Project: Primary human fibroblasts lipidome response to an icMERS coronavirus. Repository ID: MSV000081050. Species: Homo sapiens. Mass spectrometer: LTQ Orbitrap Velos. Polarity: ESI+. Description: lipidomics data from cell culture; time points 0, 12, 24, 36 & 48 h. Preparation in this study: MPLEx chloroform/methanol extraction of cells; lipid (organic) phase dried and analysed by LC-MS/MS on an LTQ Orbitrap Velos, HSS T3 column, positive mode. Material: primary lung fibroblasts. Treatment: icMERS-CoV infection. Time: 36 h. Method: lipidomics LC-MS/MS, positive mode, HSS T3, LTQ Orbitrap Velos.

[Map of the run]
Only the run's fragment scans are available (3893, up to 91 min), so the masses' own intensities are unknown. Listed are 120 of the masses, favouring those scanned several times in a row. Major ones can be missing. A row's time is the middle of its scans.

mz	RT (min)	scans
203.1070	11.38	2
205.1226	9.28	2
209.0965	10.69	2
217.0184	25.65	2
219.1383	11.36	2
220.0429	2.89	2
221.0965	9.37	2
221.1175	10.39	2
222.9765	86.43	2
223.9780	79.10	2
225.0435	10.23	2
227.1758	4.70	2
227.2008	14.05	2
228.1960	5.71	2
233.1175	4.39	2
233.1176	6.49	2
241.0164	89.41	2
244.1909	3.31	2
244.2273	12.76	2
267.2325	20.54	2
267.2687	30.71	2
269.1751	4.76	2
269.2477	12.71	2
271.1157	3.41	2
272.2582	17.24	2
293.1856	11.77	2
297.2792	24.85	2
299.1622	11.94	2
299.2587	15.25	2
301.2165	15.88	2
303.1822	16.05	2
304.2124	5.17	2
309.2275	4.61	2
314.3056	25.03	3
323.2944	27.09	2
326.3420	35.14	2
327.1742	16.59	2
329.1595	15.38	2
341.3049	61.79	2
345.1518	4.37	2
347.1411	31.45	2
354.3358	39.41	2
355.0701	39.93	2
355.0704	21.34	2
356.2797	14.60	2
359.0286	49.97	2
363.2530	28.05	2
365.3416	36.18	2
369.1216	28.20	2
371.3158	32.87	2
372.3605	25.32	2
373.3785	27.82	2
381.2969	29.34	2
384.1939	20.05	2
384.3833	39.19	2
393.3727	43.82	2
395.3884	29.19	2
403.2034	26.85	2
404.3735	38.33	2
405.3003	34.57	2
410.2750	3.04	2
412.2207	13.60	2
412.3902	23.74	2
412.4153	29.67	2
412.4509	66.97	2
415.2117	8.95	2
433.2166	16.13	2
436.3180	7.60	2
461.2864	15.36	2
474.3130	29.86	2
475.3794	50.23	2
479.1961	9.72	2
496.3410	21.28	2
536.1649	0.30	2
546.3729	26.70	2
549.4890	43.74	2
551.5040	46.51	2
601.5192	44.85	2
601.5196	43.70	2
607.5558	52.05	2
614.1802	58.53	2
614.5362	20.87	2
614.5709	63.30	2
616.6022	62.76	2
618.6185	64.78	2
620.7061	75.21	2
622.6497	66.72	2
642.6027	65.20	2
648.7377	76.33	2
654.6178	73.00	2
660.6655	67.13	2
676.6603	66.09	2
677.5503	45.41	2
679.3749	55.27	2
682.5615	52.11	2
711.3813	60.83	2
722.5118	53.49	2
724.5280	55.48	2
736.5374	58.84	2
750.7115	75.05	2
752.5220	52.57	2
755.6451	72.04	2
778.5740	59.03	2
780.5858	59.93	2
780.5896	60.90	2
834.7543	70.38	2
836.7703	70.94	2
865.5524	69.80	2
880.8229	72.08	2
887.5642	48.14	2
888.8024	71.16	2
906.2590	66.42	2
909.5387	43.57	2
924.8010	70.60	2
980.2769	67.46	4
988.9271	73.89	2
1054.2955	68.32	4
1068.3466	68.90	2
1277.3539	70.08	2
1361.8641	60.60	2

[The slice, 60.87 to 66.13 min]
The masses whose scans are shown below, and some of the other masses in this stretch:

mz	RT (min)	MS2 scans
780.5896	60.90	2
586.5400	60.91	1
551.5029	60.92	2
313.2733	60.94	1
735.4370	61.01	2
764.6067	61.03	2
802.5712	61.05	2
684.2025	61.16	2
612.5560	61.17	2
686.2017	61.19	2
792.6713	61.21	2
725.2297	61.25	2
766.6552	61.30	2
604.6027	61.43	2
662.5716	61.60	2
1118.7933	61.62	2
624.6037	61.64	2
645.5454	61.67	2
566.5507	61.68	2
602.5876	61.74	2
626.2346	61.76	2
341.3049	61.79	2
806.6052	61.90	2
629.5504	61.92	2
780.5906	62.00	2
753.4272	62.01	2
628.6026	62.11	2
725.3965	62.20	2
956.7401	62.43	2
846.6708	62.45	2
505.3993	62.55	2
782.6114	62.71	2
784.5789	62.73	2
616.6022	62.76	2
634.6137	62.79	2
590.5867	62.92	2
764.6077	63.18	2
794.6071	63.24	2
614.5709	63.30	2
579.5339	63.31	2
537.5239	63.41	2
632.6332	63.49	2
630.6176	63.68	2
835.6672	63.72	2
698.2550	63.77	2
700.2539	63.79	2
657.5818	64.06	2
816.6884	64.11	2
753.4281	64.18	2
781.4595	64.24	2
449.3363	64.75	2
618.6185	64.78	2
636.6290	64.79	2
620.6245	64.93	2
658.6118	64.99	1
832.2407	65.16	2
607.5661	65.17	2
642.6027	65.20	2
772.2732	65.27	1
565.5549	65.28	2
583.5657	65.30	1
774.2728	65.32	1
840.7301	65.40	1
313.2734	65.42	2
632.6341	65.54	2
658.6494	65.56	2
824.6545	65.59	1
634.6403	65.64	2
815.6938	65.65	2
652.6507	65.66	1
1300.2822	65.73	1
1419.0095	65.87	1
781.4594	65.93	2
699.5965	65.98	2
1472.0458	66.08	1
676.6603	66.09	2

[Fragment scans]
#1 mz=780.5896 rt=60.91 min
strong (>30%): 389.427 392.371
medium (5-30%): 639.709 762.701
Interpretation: Ion formula probably C45H83NO7P+. Much of the strong signal is not assigned to this ion.

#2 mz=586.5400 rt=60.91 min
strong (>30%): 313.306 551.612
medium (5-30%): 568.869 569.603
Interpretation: Ion formula probably C35H72NO5+. Much of the strong signal is not assigned to this ion.

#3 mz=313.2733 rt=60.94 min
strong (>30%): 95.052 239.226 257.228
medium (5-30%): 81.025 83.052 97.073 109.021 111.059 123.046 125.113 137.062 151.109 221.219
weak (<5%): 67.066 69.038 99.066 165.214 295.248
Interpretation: Ion formula probably C19H37O3+. This scan alone may not settle the call. Much of the strong signal is not assigned to this ion.

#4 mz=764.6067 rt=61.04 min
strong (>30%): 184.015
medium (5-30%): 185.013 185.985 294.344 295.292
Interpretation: Tentatively the lipid PC 34:0 (C42H84NO8P, [M+H]+). The selected precursor is its M+2 isotope peak. Confidence 0.56.

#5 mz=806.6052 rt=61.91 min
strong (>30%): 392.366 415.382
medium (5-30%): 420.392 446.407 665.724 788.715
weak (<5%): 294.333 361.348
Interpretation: The ion is C47H85NO7P+. Confidence 0.97. Likely class: Glycerophospholipids. This scan alone may not settle the call.
Assigned peaks:
- 415.382 = C28H49NO+•

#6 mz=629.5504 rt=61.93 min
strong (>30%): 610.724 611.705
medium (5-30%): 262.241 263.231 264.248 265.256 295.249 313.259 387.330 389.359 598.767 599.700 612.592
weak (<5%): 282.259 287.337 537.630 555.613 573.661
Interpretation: Ion formula probably C41H73O4+. Much of the strong signal is not assigned to this ion.

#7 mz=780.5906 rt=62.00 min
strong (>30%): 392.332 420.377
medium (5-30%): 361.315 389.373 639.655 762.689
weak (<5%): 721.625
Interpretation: Ion formula probably C45H83NO7P+. This scan alone may not settle the call. Confidence 0.74.
Assigned peaks:
- 392.332 = C28H42N+

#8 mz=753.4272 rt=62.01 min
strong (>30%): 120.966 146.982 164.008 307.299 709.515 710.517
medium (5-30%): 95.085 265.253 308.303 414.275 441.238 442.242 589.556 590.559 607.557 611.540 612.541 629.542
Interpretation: By mass alone: 95.085 C7H11+. No confident formula. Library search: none.

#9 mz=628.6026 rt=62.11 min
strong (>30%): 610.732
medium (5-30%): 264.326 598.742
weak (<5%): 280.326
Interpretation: The ion is C42H78NO2+. This scan alone may not settle the call. Much of the strong signal is not assigned to this ion.

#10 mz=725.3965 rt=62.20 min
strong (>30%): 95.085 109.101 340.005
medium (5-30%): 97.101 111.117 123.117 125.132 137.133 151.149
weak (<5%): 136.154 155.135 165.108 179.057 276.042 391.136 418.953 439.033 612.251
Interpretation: By mass alone: 151.149 C11H19+, 137.133 C10H17+, 125.132 C9H17+, 123.117 C9H15+, 111.117 C8H15+, 109.101 C8H13+, 97.101 C7H13+, 95.085 C7H11+. No confident formula. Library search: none.

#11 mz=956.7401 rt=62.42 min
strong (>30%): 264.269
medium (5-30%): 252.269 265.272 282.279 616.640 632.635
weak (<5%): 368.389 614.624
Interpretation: Tentatively the lipid Hex2Cer 42:1;O2 (C54H103NO13, [M+H-H2O]+). Confidence 0.67.
Assigned peaks:
- 632.635 = C42H82NO2+
- 616.640 = C42H82NO+
- 614.624 = C42H80NO+
- 282.279 = C18H36NO+
- 264.269 = C18H34N+
- 252.269 = C17H34N+

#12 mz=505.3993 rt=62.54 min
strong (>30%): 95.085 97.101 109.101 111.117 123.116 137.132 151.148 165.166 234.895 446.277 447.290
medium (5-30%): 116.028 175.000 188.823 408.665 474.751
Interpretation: Ion formula probably C30H53N2O4+. This scan alone may not settle the call. Confidence 0.69.
Assigned peaks:
- 151.148 = C11H19+
- 137.132 = C10H17+
- 123.116 = C9H15+
- 111.117 = C8H15+
- 109.101 = C8H13+
- 97.101 = C7H13+
- 95.085 = C7H11+

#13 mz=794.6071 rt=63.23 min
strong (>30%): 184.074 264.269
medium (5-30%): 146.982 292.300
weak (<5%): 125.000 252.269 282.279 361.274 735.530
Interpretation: Likely formula C46H84NO7P ([M+H]+, ion C46H85NO7P+). Confidence 0.82. Likely class: Glycerophospholipids.
Assigned peaks:
- 361.274 = C23H37O3+
- 292.300 = C20H38N+
- 282.279 = C18H36NO+
- 264.269 = C18H34N+
- 252.269 = C17H34N+
- 184.074 = C5H15NO4P+

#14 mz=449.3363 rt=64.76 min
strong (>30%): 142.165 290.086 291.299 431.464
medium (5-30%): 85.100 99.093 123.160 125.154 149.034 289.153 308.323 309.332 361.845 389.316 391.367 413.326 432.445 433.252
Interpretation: Losses from the precursor: C2H4O2 to 389.316. By mass alone: 85.100 C6H13+. No confident formula. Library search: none.

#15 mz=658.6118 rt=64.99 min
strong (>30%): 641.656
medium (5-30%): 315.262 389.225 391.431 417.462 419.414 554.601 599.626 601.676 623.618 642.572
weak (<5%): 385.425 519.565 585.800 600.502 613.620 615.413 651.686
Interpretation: Ion formula probably C41H81NNaO3+. This ion alone may not settle the call.

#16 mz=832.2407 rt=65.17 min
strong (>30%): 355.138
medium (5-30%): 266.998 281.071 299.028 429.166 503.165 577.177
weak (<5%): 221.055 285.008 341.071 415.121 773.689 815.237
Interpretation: Likely siloxane background ion. This scan alone may not settle the call. Confidence 0.93.

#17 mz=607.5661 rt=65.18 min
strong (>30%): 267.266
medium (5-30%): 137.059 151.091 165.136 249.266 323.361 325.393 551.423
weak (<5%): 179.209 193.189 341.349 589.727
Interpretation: The ion is C39H75O4+. This scan alone may not settle the call.

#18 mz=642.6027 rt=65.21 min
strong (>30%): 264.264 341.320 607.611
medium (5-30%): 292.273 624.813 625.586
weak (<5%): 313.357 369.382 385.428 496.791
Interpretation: Ion formula probably C39H80NO5+. Much of the strong signal is not assigned to this ion.

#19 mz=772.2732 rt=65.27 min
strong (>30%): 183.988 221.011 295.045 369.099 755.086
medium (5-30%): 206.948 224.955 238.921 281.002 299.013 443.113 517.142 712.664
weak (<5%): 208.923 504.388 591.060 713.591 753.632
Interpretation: Likely siloxane background ion. This scan alone may not settle the call. Confidence 0.93.

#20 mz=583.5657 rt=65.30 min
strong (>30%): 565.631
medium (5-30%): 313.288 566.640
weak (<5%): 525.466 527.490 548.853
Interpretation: Ion formula probably C37H75O4+. This scan alone may not settle the call. Much of the strong signal is not assigned to this ion.

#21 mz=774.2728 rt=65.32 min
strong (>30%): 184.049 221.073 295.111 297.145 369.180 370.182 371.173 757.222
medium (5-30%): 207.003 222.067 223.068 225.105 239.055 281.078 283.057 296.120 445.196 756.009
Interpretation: Likely siloxane background ion. This scan alone may not settle the call. Confidence 0.93.

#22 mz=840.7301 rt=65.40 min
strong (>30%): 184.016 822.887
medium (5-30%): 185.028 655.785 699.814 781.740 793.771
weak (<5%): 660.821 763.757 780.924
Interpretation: Ion formula probably C50H98NO8+. This scan alone may not settle the call.

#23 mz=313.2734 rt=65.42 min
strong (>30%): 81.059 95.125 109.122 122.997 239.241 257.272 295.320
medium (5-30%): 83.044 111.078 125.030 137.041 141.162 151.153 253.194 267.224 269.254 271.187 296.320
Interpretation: The ion is C19H37O3+. This scan alone may not settle the call. Much of the strong signal is not assigned to this ion.

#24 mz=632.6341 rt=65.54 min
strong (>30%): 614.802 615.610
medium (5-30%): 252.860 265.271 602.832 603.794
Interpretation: The ion is C42H82NO2+. This scan alone may not settle the call. Much of the strong signal is not assigned to this ion.

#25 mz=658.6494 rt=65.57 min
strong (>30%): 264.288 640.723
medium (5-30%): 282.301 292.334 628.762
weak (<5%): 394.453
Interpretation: The ion is C44H84NO2+. This scan alone may not settle the call. Much of the strong signal is not assigned to this ion.

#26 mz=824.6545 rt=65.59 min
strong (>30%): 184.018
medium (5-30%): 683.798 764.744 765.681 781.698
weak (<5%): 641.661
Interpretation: Ion formula probably C48H91NO7P+. This scan alone may not settle the call. Much of the strong signal is not assigned to this ion.

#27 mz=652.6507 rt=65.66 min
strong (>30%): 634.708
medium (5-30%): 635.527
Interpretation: Ion formula probably C42H84NO3+. The selected precursor is its M+2 isotope peak.

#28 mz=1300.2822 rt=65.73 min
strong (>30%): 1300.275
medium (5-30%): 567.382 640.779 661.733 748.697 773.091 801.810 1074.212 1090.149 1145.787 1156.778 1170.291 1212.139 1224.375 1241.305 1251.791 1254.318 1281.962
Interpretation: Ion formula probably C84H167N2O6+. This ion alone may not settle the call. Much of the strong signal is not assigned to this ion.

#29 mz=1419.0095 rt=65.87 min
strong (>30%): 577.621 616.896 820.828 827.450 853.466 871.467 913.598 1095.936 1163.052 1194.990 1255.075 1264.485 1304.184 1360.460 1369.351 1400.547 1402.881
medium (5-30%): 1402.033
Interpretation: Ion formula probably C77H146NO17P2+. This scan alone may not settle the call.

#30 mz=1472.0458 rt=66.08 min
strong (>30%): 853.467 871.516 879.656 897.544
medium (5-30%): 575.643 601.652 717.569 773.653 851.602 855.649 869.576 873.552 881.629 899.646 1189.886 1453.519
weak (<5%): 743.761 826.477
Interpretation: Ion formula probably C81H150NO17P2+. The selected precursor is its M+1 isotope peak.

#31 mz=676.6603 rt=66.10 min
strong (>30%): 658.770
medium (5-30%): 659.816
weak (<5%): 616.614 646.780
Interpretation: Likely inorganic or metal-containing ion. Confidence 0.65.

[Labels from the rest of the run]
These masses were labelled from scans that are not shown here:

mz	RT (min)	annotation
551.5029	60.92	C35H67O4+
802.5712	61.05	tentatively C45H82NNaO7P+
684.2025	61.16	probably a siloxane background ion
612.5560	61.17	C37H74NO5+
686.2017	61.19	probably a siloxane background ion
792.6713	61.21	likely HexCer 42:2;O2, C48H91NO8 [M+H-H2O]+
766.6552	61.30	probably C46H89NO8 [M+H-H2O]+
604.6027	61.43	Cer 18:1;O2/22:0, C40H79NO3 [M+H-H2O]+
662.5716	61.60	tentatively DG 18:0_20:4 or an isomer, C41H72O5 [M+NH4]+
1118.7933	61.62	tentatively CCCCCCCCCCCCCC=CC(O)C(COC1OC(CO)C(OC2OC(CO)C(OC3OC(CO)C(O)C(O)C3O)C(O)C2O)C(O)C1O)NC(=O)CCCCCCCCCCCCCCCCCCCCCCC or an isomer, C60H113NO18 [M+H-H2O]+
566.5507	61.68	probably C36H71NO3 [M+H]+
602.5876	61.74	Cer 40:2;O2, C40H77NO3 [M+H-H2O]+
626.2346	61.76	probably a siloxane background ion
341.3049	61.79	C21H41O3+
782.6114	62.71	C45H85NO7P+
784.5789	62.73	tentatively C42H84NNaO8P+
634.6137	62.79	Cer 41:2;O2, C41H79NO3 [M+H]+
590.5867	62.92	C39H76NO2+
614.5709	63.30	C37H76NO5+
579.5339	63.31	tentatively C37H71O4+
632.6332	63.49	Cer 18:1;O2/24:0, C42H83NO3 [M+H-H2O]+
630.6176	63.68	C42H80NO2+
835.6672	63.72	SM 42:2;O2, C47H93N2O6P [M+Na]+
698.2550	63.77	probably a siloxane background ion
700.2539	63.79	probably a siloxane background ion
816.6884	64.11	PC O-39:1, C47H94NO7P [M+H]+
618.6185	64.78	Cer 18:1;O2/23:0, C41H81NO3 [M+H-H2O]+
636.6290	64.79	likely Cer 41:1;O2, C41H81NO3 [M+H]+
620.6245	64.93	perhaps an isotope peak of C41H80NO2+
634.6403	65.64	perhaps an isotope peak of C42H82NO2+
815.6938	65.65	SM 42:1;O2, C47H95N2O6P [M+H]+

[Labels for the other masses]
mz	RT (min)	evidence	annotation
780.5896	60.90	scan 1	tentatively C45H83NO7P+ (the spectrum may be mixed)
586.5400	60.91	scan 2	tentatively C35H72NO5+ (the spectrum may be mixed)
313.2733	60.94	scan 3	tentatively C19H37O3+ (the spectrum may be mixed)
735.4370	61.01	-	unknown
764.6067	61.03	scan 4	perhaps an isotope peak of C42H85NO8P+
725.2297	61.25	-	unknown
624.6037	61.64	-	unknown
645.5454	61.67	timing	probably [M+H]+ of the molecule that gives 662.5716 (tentatively DG 18:0_20:4 or an isomer)
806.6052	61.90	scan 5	probably C47H85NO7P+
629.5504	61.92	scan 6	tentatively C41H73O4+ (the spectrum may be mixed)
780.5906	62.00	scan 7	tentatively C45H83NO7P+
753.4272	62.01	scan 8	unknown
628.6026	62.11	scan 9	probably C42H78NO2+ (the spectrum may be mixed)
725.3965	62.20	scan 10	unknown
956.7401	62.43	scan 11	tentatively Hex2Cer 42:1;O2, C54H103NO13 [M+H-H2O]+
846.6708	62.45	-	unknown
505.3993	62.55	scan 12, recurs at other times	tentatively C30H53N2O4+ (perhaps background, or a peak's tail)
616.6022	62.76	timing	probably [M+H-H2O]+ of the molecule that gives 634.6137 (Cer 41:2;O2)
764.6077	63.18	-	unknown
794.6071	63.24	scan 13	probably C46H84NO7P [M+H]+
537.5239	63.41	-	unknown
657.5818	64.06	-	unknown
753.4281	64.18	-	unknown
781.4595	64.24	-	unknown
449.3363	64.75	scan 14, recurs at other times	unknown (perhaps background, or a peak's tail)
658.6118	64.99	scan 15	tentatively C41H81NNaO3+
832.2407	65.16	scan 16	probably a siloxane background ion
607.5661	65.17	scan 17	probably C39H75O4+
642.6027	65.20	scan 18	tentatively C39H80NO5+ (the spectrum may be mixed)
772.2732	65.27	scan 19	probably a siloxane background ion
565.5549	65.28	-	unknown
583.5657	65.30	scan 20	tentatively C37H75O4+ (the spectrum may be mixed)
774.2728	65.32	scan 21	probably a siloxane background ion
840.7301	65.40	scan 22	tentatively C50H98NO8+
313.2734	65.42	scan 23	probably C19H37O3+ (the spectrum may be mixed)
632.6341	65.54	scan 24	probably C42H82NO2+ (the spectrum may be mixed)
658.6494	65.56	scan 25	probably C44H84NO2+ (the spectrum may be mixed)
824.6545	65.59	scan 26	tentatively C48H91NO7P+ (the spectrum may be mixed)
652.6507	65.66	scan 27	perhaps an isotope peak of C42H84NO3+
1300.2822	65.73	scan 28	tentatively C84H167N2O6+ (the spectrum may be mixed)
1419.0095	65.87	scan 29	tentatively C77H146NO17P2+
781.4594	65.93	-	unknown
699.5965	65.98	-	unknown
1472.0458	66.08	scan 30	perhaps an isotope peak of C81H150NO17P2+
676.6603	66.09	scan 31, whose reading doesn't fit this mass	unknown

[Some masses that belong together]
- At 61.60 min, 2 masses probably come from one molecule, tentatively DG 18:0_20:4 or an isomer (C41H72O5): 662.5716 [M+NH4]+ and 645.5454 [M+H]+.
- At 62.79 min, 2 masses probably come from one molecule, Cer 41:2;O2 (C41H79NO3): 634.6137 [M+H]+ and 616.6022 [M+H-H2O]+.